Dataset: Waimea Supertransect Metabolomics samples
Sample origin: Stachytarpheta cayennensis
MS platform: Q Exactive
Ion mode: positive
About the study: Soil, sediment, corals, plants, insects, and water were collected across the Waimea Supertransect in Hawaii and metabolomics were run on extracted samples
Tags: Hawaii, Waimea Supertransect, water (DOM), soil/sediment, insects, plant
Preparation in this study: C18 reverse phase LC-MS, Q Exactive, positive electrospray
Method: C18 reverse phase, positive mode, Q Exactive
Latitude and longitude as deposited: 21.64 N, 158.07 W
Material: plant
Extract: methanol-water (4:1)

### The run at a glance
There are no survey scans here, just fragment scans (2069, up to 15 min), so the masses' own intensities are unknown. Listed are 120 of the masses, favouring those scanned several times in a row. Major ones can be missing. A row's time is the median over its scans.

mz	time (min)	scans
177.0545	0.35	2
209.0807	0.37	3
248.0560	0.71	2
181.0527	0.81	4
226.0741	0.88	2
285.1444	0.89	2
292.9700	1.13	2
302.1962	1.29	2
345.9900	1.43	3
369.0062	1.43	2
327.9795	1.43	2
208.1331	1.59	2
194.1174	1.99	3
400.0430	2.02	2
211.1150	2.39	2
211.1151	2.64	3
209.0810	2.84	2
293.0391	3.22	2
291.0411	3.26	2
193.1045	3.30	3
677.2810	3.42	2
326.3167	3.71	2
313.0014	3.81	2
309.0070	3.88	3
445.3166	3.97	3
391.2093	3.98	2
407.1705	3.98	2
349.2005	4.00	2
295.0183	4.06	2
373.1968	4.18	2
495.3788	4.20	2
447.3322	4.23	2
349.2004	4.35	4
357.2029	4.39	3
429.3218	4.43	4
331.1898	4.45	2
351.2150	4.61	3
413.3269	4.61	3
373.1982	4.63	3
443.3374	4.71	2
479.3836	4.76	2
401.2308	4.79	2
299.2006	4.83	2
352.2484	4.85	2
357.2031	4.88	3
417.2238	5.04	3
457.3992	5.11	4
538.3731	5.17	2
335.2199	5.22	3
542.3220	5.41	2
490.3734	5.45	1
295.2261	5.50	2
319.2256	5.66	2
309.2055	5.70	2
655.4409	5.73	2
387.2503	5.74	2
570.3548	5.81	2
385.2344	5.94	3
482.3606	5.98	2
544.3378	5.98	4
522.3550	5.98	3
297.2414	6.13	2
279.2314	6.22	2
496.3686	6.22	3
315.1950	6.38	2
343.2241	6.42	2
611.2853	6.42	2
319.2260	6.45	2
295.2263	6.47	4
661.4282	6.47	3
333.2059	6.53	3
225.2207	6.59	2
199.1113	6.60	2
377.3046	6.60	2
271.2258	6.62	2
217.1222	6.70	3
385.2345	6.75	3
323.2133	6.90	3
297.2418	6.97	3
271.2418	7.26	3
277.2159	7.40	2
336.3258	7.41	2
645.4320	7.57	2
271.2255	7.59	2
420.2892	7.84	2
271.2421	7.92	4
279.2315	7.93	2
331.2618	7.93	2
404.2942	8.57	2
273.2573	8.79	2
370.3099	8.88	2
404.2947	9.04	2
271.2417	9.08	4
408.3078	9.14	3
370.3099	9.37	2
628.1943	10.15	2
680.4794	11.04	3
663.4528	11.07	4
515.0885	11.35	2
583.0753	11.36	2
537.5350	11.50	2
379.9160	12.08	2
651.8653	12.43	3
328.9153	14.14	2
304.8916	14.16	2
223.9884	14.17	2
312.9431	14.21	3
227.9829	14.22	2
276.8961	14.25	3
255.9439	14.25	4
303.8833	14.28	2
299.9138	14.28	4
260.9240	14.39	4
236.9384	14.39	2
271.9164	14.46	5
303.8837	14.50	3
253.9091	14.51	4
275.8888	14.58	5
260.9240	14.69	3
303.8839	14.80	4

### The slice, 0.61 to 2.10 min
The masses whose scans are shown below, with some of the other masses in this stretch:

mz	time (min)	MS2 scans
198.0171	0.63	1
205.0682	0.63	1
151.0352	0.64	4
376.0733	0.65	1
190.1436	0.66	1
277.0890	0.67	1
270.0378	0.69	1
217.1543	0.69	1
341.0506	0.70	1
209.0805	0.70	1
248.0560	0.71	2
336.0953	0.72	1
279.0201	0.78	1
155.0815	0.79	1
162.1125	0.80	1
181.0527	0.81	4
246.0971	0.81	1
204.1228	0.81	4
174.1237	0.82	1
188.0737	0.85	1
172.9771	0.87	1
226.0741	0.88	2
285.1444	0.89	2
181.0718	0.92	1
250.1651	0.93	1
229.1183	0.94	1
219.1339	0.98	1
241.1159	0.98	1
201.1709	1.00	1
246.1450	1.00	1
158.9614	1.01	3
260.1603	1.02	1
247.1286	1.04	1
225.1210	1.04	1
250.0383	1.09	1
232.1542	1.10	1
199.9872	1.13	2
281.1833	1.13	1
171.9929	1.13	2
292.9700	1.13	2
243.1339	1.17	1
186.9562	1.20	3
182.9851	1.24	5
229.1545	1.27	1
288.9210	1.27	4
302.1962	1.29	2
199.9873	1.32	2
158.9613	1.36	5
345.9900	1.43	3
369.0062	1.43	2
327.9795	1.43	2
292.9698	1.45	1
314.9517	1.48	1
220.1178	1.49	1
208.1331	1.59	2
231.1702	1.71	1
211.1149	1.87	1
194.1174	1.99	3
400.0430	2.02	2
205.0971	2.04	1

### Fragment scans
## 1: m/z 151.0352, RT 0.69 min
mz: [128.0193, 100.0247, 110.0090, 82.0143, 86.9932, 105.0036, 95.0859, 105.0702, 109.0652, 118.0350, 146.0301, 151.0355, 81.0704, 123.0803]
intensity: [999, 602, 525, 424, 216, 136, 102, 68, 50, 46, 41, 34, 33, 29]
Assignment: Probably not a sample metabolite as such: magnesium adduct ion, MgC5H7N2O2+.

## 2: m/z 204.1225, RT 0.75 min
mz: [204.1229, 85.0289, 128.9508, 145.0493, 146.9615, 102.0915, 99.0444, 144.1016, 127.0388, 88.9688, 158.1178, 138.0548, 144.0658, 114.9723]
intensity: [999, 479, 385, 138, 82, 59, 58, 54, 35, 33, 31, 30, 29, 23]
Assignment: Composition C9H18NO4+; not identified further. A better scan would help confirm this.
Annotated peaks: m/z 85.0289 C4H5O2+ | m/z 99.0444 C5H7O2+ | m/z 102.0915 C5H12NO+ | m/z 127.0388 C6H7O3+ | m/z 138.0548 C7H8NO2+ | m/z 144.0658 C6H10NO3+ (C3H8O lost) | m/z 144.1016 C7H14NO2+ (C2H4O2 lost) | m/z 145.0493 C6H9O4+ (C3H9N lost) | m/z 158.1178 C8H16NO2+ (CH2O2 lost) | m/z 204.1229 C9H18NO4+ precursor

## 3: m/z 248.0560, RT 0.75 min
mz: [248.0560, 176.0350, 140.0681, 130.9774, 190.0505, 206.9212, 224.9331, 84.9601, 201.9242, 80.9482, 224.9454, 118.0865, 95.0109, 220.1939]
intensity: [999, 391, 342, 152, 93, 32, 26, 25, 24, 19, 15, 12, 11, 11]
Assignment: Ion C7H15NNaO5S+, likely [M+Na]+ of C7H15NO5S; structure open.
Annotated peaks: m/z 130.9774 C2H4NaO3S+ | m/z 140.0681 C5H11NNaO2+ | m/z 176.0350 C4H11NNaO3S+ (C3H4O2 lost) | m/z 190.0505 C5H13NNaO3S+ (C2H2O2 lost) | m/z 248.0560 C7H15NNaO5S+ precursor

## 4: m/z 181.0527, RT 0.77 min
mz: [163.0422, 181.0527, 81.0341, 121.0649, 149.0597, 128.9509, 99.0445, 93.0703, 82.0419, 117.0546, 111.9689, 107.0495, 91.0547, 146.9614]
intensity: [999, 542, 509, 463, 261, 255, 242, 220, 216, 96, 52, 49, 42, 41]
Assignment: Best ion formula, uncertain: C6H13O4S+. This ion alone may not settle the call.
Annotated peaks: m/z 81.0341 C5H5O+ | m/z 99.0445 C5H7O2+ | m/z 117.0546 C5H9O3+ (CH4OS lost) | m/z 163.0422 C6H11O3S+ (H2O lost) | m/z 181.0527 C6H13O4S+ precursor

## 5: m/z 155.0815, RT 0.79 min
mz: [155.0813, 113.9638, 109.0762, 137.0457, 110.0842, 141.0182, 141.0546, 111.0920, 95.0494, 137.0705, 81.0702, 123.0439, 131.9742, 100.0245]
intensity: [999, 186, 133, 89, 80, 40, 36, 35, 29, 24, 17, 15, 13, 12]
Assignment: Composition C7H11N2O2+; not identified further.

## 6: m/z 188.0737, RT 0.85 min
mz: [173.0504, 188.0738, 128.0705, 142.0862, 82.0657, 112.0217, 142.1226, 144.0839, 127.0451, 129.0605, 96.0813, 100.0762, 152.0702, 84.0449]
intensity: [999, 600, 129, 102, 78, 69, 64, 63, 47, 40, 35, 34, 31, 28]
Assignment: Best ion formula, uncertain: C8H14NO2S+.
Annotated peaks: m/z 82.0657 C5H8N+ | m/z 112.0217 C5H6NS+ (C3H8O2 lost) | m/z 128.0705 C6H10NO2+ (C2H4S lost) | m/z 142.0862 C7H12NO2+ (CH2S lost) | m/z 144.0839 C7H14NS+ (CO2 lost) | m/z 188.0738 C8H14NO2S+ precursor

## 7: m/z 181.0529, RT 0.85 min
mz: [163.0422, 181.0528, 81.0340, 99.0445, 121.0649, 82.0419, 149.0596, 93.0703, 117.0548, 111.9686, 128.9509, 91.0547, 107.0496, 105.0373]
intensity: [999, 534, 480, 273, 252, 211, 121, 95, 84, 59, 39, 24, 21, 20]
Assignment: Best ion formula, uncertain: C6H13O4S+. This ion alone may not settle the call.
Annotated peaks: m/z 81.0340 C5H5O+ | m/z 99.0445 C5H7O2+ | m/z 117.0548 C5H9O3+ (CH4OS lost) | m/z 163.0422 C6H11O3S+ (H2O lost) | m/z 181.0528 C6H13O4S+ precursor

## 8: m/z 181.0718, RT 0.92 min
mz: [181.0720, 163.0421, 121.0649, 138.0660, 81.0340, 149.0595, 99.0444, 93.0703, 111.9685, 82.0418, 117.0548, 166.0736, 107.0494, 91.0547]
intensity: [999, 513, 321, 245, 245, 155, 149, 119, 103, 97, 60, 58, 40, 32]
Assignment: Best ion formula, uncertain: C7H9N4O2+.

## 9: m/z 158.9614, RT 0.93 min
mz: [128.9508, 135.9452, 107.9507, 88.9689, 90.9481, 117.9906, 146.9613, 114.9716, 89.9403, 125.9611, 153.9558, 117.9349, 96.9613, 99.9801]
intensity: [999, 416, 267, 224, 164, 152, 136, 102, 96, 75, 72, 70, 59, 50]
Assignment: Reads as salt cluster ion.

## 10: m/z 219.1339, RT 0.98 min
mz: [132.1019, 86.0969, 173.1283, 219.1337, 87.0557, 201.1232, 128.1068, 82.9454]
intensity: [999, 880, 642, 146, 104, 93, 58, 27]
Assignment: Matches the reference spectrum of Serylleucine. Formula C9H18N2O4, ion [M+H]+, structure CC(C)CC(NC(=O)C(N)CO)C(=O)O. No standard was run, so an isomer is possible. (Carboxylic acids and derivatives).
Annotated peaks: m/z 86.0969 C5H12N+ | m/z 87.0557 C3H7N2O+ | m/z 132.1019 C6H14NO2+ (C3H5NO2 lost) | m/z 173.1283 C8H17N2O2+ (CH2O2 lost) | m/z 201.1232 C9H17N2O3+ (H2O lost) | m/z 219.1337 C9H19N2O4+ precursor

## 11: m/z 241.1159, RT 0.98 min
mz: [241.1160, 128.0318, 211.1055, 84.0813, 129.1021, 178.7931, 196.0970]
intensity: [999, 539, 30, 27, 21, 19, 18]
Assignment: Appears at about the same time as scan 10, and the two masses fit one molecule, C9H18N2O4, as [M+H]+ there and [M+Na]+ here. So this ion is probably C9H18N2NaO4+.
Annotated peaks: m/z 84.0813 C5H10N+ | m/z 128.0318 C3H7NNaO3+ | m/z 211.1055 C8H16N2NaO3+ (CH2O lost) | m/z 241.1160 C9H18N2NaO4+ precursor
Candidates for C9H18N2O4 [M+Na]+, with the chance of each: Serylleucine, CC(C)CC(NC(=O)C(N)CO)C(=O)O, p=4% | Ser-Ile, CCC(C)C(NC(=O)C(N)CO)C(=O)O, p=3% | CCC(C)C(N)C(=O)OC(=O)C(N)CO, p=3% | not listed, p=90%

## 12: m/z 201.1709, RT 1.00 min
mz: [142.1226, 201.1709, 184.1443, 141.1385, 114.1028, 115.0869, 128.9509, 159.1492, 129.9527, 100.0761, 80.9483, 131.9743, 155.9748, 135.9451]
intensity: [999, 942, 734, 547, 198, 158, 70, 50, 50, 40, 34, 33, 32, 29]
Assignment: Ion C9H21N4O+, likely [M+H]+ of C9H20N4O; structure open. Class: Carboxylic acids and derivatives.
Annotated peaks: m/z 100.0761 C5H10NO+ | m/z 114.1028 C5H12N3+ (C4H9NO lost) | m/z 115.0869 C5H11N2O+ (C4H10N2 lost) | m/z 141.1385 C8H17N2+ (CH4N2O lost) | m/z 142.1226 C8H16NO+ (CH5N3 lost) | m/z 159.1492 C8H19N2O+ (CH2N2 lost) | m/z 184.1443 C9H18N3O+ (NH3 lost) | m/z 201.1709 C9H21N4O+ precursor
Candidates for C9H20N4O [M+H]+, with the chance of each: N-[4-(diaminomethylideneamino)butyl]butanamide, CCCC(=O)NCCCCNC(=N)N, p=20% | not listed, p=80%

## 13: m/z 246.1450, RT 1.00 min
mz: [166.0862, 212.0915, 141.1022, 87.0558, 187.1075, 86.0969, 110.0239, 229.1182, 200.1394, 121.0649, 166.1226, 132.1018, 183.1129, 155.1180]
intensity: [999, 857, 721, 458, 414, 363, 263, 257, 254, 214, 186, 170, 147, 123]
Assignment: Ion C10H20N3O4+, likely [M+H]+ of C10H19N3O4; structure open. Class: Carboxylic acids and derivatives.
Annotated peaks: m/z 86.0969 C5H12N+ | m/z 87.0558 C3H7N2O+ | m/z 110.0239 C5H4NO2+ | m/z 121.0649 C8H9O+ | m/z 132.1018 C6H14NO2+ | m/z 141.1022 C7H13N2O+ | m/z 155.1180 C8H15N2O+ (C2H5NO3 lost) | m/z 166.0862 C9H12NO2+ | m/z 183.1129 C9H15N2O2+ (CH5NO2 lost) | m/z 187.1075 C8H15N2O3+ (C2H5NO lost) | m/z 200.1394 C9H18N3O2+ (CH2O2 lost) | m/z 229.1182 C10H17N2O4+ (NH3 lost)
Candidates for C10H19N3O4 [M+H]+, with the chance of each: Asparaginyl-Isoleucine, CCC(C)C(NC(=O)C(N)CC(N)=O)C(=O)O, p=18% | Asn-Leu, CC(C)CC(NC(=O)C(N)CC(N)=O)C(=O)O, p=4% | not listed, p=78%

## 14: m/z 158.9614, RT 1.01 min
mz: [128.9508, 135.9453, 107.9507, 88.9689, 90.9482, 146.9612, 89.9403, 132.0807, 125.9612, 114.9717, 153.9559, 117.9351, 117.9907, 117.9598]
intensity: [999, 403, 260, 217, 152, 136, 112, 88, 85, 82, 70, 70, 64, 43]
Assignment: Reads as salt cluster ion.

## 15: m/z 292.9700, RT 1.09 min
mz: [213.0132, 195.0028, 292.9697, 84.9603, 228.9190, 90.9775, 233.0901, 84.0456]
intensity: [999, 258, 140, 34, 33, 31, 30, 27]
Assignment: Losses from the precursor: SO3 to 213.0132. Tentative formulas, best first: C10H10ClO4S2+ 0.23. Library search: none.

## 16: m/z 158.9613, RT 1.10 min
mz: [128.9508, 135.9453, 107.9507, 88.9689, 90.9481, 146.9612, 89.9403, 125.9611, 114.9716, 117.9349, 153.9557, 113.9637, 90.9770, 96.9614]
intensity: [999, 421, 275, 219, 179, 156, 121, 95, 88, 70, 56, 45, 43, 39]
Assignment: Reads as salt cluster ion.

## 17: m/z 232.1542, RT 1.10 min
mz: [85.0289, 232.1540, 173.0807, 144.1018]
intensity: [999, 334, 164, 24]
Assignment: Composition C11H22NO4+; not identified further.
Annotated peaks: m/z 85.0289 C4H5O2+ | m/z 173.0807 C8H13O4+ (C3H9N lost) | m/z 232.1540 C11H22NO4+ precursor

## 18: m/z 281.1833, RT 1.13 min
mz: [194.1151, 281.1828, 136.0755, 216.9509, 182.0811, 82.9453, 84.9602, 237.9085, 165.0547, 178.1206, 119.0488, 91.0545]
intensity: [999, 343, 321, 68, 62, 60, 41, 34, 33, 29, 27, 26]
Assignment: Composition C13H26N2NaO3+; not identified further. This ion alone may not settle the call.
Annotated peaks: m/z 136.0755 C8H10NO+ | m/z 194.1151 C9H17NNaO2+ (C4H9NO lost) | m/z 281.1828 C13H26N2NaO3+ precursor

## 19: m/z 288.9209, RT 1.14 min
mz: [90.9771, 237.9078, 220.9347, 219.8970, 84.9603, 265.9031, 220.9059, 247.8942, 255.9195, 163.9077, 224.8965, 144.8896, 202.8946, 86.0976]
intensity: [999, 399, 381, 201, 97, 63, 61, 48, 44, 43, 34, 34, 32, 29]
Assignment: Reads as inorganic or metal-containing ion.

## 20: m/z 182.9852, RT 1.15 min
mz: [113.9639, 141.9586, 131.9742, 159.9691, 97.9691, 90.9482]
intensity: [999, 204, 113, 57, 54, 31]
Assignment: Reads as inorganic or metal-containing ion.

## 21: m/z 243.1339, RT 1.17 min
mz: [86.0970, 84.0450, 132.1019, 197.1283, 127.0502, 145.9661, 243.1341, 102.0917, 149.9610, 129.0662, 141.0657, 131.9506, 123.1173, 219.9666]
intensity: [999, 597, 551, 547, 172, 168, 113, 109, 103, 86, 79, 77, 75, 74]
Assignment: Composition C11H19N2O4+; not identified further. Class: Carboxylic acids and derivatives.
Annotated peaks: m/z 84.0450 C4H6NO+ | m/z 86.0970 C5H12N+ | m/z 102.0917 C5H12NO+ | m/z 123.1173 C9H15+ | m/z 127.0502 C5H7N2O2+ | m/z 129.0662 C5H9N2O2+ | m/z 132.1019 C6H14NO2+ | m/z 141.0657 C6H9N2O2+ | m/z 197.1283 C10H17N2O2+ (CH2O2 lost) | m/z 243.1341 C11H19N2O4+ precursor
Candidates for C11H18N2O4 [M+H]+, with the chance of each: Pyroglutamylleucine, CC(C)CC(NC(=O)C1CCC(=O)N1)C(=O)O, p=22% | CC(C)CC1NC(=O)C(CCC(=O)O)NC1=O, p=6% | PyroglutamylIsoleucine, CCC(C)C(NC(=O)C1CCC(=O)N1)C(=O)O, p=3% | not listed, p=69%

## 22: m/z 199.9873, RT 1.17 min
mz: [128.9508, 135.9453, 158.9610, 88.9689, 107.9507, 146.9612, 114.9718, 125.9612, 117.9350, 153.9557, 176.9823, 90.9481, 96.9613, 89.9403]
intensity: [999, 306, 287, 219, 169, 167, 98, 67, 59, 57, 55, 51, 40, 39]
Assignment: Reads as inorganic or metal-containing ion.

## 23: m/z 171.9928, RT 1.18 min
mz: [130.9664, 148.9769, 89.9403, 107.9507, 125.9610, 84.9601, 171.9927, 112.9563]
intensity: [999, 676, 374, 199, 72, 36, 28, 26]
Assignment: Reads as inorganic or metal-containing ion.

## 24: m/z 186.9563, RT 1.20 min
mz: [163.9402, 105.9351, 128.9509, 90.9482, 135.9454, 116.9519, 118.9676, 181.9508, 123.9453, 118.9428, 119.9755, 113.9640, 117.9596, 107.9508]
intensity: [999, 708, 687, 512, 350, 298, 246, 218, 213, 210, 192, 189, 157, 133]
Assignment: Reads as inorganic or metal-containing ion.

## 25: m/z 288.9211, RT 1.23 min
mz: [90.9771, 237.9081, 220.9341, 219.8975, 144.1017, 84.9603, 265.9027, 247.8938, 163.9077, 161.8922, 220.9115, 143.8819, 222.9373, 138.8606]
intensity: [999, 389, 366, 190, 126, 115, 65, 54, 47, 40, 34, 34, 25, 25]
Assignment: Reads as inorganic or metal-containing ion.

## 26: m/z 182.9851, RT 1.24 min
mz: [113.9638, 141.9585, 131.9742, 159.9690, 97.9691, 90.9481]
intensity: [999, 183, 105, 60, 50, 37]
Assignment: Reads as inorganic or metal-containing ion.

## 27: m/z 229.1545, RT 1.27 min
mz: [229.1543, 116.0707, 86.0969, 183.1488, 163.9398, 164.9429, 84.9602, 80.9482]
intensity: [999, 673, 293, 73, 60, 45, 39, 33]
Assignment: Ion C11H21N2O3+, likely [M+H]+ of C11H20N2O3; structure open. Class: Carboxylic acids and derivatives.
Annotated peaks: m/z 86.0969 C5H12N+ | m/z 116.0707 C5H10NO2+ | m/z 183.1488 C10H19N2O+ (CH2O2 lost) | m/z 229.1543 C11H21N2O3+ precursor
Candidates for C11H20N2O3 [M+H]+, with the chance of each: H-Ile-Pro-OH, CCC(C)C(N)C(=O)N1CCCC1C(=O)O, p=17% | Leucylproline, CC(C)CC(N)C(=O)N1CCCC1C(=O)O, p=14% | not listed, p=69%

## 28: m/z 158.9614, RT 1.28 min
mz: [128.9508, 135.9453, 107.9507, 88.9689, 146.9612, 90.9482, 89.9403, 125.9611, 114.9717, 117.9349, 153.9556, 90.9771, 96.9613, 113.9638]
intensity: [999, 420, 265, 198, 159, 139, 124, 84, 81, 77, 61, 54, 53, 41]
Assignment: Reads as salt cluster ion.

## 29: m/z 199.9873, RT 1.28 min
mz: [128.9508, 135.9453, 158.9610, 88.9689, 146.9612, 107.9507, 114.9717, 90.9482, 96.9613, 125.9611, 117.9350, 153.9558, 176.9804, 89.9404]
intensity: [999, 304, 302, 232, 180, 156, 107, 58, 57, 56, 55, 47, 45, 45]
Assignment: Reads as inorganic or metal-containing ion.

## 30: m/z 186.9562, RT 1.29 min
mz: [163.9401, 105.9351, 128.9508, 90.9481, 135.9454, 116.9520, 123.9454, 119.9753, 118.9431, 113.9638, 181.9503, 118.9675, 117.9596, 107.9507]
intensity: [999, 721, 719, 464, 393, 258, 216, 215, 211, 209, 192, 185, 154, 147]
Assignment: Reads as inorganic or metal-containing ion.

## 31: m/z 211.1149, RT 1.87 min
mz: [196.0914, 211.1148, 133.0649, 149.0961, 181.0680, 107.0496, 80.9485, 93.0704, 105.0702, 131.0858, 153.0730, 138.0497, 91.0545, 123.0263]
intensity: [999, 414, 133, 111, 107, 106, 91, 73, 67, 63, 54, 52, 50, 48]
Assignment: Best ion formula, uncertain: C12H19OS+.
Annotated peaks: m/z 91.0545 C7H7+ | m/z 93.0704 C7H9+ | m/z 105.0702 C8H9+ | m/z 107.0496 C7H7O+ | m/z 123.0263 C7H7S+ (C5H12O lost) | m/z 131.0858 C10H11+ | m/z 133.0649 C9H9O+ | m/z 149.0961 C10H13O+ (C2H6S lost) | m/z 153.0730 C9H13S+ (C3H6O lost) | m/z 181.0680 C10H13OS+ (C2H6 lost) | m/z 196.0914 C11H16OS+• | m/z 211.1148 C12H19OS+ precursor

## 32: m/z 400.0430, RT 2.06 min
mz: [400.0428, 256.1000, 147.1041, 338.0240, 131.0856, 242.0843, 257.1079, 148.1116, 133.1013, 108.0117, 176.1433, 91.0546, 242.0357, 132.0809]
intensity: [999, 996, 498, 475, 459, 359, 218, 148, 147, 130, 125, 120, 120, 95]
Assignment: Low-mass fragments fit 148.1116 C10H14N+, 133.1013 C10H13+, 132.0809 C9H10N+, 131.0856 C10H11+, 91.0546 C7H7+. Formula: undetermined. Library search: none.

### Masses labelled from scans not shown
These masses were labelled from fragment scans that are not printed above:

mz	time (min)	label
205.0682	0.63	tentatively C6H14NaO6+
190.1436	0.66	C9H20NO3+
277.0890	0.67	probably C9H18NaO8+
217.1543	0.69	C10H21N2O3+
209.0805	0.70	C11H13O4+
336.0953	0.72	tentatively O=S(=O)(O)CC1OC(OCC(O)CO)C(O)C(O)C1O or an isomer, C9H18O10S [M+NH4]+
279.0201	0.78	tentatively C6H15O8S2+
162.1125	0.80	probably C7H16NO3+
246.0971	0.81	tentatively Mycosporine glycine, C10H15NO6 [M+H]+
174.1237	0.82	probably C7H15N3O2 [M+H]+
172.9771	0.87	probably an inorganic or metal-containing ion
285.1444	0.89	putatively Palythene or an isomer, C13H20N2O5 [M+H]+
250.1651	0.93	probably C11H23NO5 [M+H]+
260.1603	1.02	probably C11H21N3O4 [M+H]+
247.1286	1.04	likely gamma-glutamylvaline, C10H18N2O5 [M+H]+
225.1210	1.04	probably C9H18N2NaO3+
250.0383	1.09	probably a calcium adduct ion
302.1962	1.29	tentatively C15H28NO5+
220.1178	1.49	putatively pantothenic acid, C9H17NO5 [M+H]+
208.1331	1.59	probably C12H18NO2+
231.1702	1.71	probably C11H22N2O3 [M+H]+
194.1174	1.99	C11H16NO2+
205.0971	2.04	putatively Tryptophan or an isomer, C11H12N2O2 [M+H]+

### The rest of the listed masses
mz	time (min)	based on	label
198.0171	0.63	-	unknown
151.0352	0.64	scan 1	probably a magnesium adduct ion
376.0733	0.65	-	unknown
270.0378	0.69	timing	probably [M+2Na-H]+ of the molecule that gives 248.0560 (C7H15NO5S)
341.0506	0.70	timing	probably [M+Na]+ of the molecule that gives 336.0953 (tentatively O=S(=O)(O)CC1OC(OCC(O)CO)C(O)C(O)C1O or an isomer)
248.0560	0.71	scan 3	probably C7H15NO5S [M+Na]+
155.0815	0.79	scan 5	probably C7H11N2O2+
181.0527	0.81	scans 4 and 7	tentatively C6H13O4S+
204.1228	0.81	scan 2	probably C9H18NO4+
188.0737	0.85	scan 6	tentatively C8H14NO2S+
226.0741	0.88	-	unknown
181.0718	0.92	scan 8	tentatively C7H9N4O2+
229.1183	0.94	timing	probably [M+H-NH3]+ of the molecule that gives 246.1450 (C10H19N3O4)
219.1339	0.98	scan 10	putatively Serylleucine or an isomer, C9H18N2O4 [M+H]+
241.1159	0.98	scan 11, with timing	probably [M+Na]+ of the molecule that gives 219.1339 (putatively Serylleucine or an isomer)
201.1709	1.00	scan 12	probably C9H20N4O [M+H]+
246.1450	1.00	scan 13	probably C10H19N3O4 [M+H]+
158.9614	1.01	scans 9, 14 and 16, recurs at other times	probably a salt cluster ion (perhaps background, or a peak's tail)
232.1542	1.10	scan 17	C11H22NO4+
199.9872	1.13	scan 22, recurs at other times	probably an inorganic or metal-containing ion (perhaps background, or a peak's tail)
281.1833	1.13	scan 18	probably C13H26N2NaO3+
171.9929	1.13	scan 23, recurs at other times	probably an inorganic or metal-containing ion (perhaps background, or a peak's tail)
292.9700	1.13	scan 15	unknown
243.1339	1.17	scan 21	C11H19N2O4+
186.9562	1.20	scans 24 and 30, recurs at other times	probably an inorganic or metal-containing ion (perhaps background, or a peak's tail)
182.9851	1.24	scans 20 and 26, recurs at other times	probably an inorganic or metal-containing ion (perhaps background, or a peak's tail)
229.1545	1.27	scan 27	probably C11H20N2O3 [M+H]+
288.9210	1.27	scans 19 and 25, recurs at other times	probably an inorganic or metal-containing ion (perhaps background, or a peak's tail)
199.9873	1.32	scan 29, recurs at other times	probably an inorganic or metal-containing ion (perhaps background, or a peak's tail)
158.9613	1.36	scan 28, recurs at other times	probably a salt cluster ion (perhaps background, or a peak's tail)
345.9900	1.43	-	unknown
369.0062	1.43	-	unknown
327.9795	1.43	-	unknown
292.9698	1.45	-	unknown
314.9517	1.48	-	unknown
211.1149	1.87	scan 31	tentatively C12H19OS+
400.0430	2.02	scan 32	unknown

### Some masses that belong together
- At 0.71 min, 2 masses probably come from one molecule, C7H15NO5S: 248.0560 [M+Na]+ and 270.0378 [M+2Na-H]+.
- At 0.72 min, 2 masses probably come from one molecule, tentatively O=S(=O)(O)CC1OC(OCC(O)CO)C(O)C(O)C1O or an isomer (C9H18O10S): 336.0953 [M+NH4]+ and 341.0506 [M+Na]+.
- At 0.98 min, 2 masses probably come from one molecule, putatively Serylleucine or an isomer (C9H18N2O4): 219.1339 [M+H]+ and 241.1159 [M+Na]+.
- At 1.00 min, 2 masses probably come from one molecule, C10H19N3O4: 246.1450 [M+H]+ and 229.1183 [M+H-NH3]+.